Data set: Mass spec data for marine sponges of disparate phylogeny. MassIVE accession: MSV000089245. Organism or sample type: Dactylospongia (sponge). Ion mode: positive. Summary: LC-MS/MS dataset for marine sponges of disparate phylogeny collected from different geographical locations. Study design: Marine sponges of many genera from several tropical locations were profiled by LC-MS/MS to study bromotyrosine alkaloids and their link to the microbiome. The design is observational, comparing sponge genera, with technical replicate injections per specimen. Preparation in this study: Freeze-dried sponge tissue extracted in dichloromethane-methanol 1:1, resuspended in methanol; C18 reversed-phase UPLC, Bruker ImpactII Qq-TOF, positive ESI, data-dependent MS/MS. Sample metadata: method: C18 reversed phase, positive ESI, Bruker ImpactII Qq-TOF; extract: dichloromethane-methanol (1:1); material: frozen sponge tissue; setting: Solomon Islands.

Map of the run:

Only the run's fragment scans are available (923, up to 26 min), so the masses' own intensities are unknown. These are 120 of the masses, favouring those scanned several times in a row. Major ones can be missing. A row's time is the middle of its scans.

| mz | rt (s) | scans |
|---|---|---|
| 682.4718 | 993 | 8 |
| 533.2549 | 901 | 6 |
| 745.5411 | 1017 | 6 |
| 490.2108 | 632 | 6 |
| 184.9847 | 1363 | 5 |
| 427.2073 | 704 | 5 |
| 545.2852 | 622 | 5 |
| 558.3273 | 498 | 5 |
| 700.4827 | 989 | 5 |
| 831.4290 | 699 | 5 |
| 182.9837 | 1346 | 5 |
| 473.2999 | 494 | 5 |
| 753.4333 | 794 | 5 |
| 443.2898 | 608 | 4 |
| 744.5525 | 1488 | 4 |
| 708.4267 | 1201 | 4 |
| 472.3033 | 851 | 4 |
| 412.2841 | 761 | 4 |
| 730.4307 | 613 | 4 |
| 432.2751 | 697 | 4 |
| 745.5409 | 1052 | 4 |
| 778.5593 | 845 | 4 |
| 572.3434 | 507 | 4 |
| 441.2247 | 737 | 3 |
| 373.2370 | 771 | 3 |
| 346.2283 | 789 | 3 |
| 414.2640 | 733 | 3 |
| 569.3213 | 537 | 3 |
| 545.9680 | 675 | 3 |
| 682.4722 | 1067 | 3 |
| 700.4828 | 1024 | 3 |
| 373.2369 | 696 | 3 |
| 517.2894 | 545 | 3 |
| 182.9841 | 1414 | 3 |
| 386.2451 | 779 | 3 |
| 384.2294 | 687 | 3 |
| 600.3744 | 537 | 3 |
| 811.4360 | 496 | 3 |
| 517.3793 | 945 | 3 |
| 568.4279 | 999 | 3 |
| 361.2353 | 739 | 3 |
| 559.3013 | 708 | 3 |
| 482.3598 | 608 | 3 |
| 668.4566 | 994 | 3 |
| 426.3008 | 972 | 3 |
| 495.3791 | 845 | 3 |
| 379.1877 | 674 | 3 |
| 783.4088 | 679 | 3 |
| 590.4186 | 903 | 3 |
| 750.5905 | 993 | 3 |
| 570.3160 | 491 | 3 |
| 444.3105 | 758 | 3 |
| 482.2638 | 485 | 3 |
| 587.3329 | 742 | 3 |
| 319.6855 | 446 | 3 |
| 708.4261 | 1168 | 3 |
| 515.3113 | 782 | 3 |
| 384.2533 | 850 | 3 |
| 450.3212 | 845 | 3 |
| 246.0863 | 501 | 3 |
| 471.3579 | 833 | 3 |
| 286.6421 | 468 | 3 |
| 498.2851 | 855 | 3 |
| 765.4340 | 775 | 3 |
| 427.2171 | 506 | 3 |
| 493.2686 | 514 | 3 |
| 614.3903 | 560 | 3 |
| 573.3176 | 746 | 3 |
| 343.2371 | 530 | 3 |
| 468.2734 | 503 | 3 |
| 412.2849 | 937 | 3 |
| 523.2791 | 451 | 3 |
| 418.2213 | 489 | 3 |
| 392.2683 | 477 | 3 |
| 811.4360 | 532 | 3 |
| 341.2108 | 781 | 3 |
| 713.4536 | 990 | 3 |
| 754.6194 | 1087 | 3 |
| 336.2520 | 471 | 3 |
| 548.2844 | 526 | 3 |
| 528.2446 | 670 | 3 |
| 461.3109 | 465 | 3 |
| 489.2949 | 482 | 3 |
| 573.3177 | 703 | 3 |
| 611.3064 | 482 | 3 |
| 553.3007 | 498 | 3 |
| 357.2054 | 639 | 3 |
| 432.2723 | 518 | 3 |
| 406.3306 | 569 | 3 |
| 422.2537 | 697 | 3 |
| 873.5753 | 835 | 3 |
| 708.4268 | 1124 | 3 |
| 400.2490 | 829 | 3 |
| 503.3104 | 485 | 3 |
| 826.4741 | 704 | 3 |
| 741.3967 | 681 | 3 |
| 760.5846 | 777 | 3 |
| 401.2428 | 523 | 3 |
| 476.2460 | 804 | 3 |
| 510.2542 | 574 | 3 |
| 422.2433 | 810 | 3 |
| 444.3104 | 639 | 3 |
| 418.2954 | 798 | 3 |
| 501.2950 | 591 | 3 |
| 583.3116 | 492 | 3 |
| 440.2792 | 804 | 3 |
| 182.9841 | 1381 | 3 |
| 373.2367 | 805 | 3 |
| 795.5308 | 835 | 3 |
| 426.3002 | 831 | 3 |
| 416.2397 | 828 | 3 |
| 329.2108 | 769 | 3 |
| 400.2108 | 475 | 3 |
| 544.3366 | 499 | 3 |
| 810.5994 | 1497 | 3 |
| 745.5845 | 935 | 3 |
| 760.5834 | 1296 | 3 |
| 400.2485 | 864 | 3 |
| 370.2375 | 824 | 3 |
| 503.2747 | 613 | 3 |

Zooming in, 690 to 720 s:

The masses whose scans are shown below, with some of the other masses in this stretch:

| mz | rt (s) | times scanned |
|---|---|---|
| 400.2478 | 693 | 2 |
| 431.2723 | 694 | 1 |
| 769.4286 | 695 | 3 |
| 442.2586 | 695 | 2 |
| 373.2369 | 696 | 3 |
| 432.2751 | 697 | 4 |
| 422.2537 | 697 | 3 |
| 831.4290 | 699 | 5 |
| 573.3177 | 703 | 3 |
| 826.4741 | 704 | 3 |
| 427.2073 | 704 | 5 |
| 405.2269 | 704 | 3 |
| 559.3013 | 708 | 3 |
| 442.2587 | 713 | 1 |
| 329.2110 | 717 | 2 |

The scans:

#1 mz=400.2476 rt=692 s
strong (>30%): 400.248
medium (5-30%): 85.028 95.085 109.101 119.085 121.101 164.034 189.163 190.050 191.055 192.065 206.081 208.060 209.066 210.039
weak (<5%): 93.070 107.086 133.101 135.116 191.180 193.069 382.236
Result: Losses from the precursor: H2O to 382.236. By mass alone: 133.101 C10H13+, 109.101 C8H13+, 95.085 C7H11+, 93.070 C7H9+, 85.028 C4H5O2+. Tentative formulas, best first: C17H39NO7P+ 0.28. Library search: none.

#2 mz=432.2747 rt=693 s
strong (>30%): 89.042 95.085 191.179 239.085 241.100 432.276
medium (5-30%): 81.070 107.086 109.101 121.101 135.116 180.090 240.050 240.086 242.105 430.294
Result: By mass alone: 109.101 C8H13+, 107.086 C8H11+, 95.085 C7H11+, 81.070 C6H9+. Formula: undetermined. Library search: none.

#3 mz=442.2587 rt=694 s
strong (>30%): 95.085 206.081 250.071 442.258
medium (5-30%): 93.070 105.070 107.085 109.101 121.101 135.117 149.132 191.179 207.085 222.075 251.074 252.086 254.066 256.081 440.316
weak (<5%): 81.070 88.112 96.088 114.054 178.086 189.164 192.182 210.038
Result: Ion C26H36NO5+, likely [M+H]+ of C26H35NO5; structure open. (p = 0.77).
Structure candidates for C26H35NO5 [M+H]+, most likely first:
  CC1=CCCC2C1(C)CCC(C)C2(C)CC1=C(O)C(=O)C=C(N2CCCC2C(=O)O)C1=O (in silico): 19%
  something else: 81%

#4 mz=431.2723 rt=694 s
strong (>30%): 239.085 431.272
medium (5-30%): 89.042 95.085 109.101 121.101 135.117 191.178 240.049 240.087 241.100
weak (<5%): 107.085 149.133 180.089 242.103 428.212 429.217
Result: By mass alone: 149.133 C11H17+, 109.101 C8H13+, 95.085 C7H11+. Tentative formulas, best first: C25H39N2O2S+ 0.15. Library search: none.

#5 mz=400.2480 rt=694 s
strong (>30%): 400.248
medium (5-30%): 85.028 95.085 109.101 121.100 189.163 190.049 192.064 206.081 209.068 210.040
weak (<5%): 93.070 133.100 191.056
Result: By mass alone: 109.101 C8H13+, 95.085 C7H11+, 93.070 C7H9+, 85.028 C4H5O2+. Tentative formulas, best first: C17H39NO7P+ 0.16. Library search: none.

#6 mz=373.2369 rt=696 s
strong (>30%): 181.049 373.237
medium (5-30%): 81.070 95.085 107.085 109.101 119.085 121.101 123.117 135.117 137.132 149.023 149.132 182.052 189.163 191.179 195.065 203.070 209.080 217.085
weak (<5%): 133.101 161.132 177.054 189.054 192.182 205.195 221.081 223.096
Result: Ion C23H33O4+, likely [M+H]+ of C23H32O4; structure open. (p = 0.95)

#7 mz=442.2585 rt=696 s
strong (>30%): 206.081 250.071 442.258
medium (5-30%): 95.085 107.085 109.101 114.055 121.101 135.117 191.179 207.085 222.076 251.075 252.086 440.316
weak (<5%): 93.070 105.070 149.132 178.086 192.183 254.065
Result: Peaks explained: 252.086 C12H14NO5+, 250.071 C12H12NO5+, 206.081 C11H12NO3+, 95.085 C7H11+. Ion C26H36NO5+, likely [M+H]+ of C26H35NO5; structure open. (p = 0.77).
Structure candidates for C26H35NO5 [M+H]+, most likely first:
  CC1=CCCC2C1(C)CCC(C)C2(C)CC1=C(O)C(=O)C=C(N2CCCC2C(=O)O)C1=O (in silico): 19%
  something else: 81%

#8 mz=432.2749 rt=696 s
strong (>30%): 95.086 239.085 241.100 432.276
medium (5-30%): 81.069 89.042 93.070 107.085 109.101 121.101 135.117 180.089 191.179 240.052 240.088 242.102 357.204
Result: By mass alone: 109.101 C8H13+, 107.085 C8H11+, 95.086 C7H11+, 93.070 C7H9+, 81.069 C6H9+. Formula: undetermined. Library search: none.

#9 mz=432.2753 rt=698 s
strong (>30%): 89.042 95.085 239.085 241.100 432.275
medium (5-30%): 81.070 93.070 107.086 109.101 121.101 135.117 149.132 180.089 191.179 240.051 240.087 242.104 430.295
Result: By mass alone: 149.132 C11H17+, 107.086 C8H11+, 95.085 C7H11+, 93.070 C7H9+, 81.070 C6H9+. Formula: undetermined. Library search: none.

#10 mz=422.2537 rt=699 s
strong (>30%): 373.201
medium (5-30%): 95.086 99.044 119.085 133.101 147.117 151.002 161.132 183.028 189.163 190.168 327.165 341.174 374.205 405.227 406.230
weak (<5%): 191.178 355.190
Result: Fragment formulas: 373.201 C22H29O5+, 189.163 C14H21+, 161.132 C12H17+, 99.044 C5H7O2+. Ion C23H36NO6+, likely [M+NH4]+ of C23H32O6; structure open. (p = 0.99)

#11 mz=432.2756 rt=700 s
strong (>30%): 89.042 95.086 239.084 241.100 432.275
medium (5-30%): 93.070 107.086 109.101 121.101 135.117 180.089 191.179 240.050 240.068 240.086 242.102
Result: By mass alone: 109.101 C8H13+, 107.086 C8H11+, 95.086 C7H11+, 93.070 C7H9+. Formula: undetermined. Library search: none.

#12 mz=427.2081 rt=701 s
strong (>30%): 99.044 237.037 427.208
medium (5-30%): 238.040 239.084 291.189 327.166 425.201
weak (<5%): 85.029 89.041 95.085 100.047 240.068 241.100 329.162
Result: Ion C23H32NaO6+, likely [M+Na]+ of C23H32O6; structure open. This ion alone may not settle the call. (p = 0.89)

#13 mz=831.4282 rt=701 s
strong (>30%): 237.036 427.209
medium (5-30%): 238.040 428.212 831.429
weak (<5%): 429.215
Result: Appears at about the same time as scan 10, and the two masses fit one molecule, C23H32O6, as [M+NH4]+ there and [2M+Na]+ here. So this ion is probably C46H64NaO12+.

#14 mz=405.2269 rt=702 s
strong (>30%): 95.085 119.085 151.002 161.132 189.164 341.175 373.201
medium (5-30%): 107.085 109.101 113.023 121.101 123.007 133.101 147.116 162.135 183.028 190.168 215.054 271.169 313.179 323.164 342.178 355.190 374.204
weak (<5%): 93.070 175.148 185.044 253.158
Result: Appears at about the same time as scan 12, and the two masses fit one molecule, C23H32O6, as [M+Na]+ there and [M+H]+ here. That would make the ion C23H33O6+.

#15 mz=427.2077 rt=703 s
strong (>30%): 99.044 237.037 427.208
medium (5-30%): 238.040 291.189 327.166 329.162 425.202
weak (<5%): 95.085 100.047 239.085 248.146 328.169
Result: Ion C23H32NaO6+, likely [M+Na]+ of C23H32O6; structure open. This ion alone may not settle the call. (p = 0.89)

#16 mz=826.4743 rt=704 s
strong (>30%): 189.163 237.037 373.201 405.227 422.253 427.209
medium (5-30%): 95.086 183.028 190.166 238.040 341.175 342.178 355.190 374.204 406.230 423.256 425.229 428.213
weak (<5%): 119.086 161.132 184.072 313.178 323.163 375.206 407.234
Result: Comes out with scan 12, and the two masses fit one molecule, C23H32O6, as [M+Na]+ there and [2M+NH4]+ here. The ion is then C46H68NO12+.

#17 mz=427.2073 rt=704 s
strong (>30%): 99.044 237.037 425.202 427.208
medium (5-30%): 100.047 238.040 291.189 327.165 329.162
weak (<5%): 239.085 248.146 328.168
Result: Ion C23H32NaO6+, likely [M+Na]+ of C23H32O6; structure open. This ion alone may not settle the call. (p = 0.89)

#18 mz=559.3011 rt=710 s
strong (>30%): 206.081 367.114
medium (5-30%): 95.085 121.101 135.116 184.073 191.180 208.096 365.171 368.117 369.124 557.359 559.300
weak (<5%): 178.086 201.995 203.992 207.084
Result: By mass alone: 95.085 C7H11+. Formula: undetermined. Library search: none.

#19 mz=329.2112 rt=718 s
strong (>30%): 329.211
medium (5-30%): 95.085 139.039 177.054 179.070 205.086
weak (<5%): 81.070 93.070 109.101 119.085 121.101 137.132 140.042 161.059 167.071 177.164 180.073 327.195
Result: Ion formula C21H29O3+; adduct and structure open. (p = 0.97)

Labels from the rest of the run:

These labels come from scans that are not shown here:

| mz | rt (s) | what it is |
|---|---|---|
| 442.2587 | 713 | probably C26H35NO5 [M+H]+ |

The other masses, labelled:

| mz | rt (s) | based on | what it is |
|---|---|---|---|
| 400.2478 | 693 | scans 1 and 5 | unknown |
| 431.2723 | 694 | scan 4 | unknown |
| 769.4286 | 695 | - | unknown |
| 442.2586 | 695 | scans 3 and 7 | probably C26H35NO5 [M+H]+ |
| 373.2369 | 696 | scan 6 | probably C23H32O4 [M+H]+ |
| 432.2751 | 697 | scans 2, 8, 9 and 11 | unknown |
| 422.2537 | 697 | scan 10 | probably C23H32O6 [M+NH4]+ |
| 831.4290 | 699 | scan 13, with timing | probably [2M+Na]+ of the molecule that gives 422.2537 (C23H32O6) |
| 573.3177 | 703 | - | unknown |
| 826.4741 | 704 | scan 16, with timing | probably [2M+NH4]+ of the molecule that gives 405.2269 (C23H32O6) |
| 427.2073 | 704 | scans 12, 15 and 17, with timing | probably [M+Na]+ of the molecule that gives 405.2269 (C23H32O6) |
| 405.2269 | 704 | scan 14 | probably C23H32O6 [M+H]+ |
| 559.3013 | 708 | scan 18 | unknown |
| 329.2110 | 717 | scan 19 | C21H29O3+ |

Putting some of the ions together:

- At 697 s, 2 masses probably come from one molecule, C23H32O6: 422.2537 [M+NH4]+ and 831.4290 [2M+Na]+.
- At 704 s, 3 masses probably come from one molecule, C23H32O6: 405.2269 [M+H]+, 427.2073 [M+Na]+ and 826.4741 [2M+NH4]+.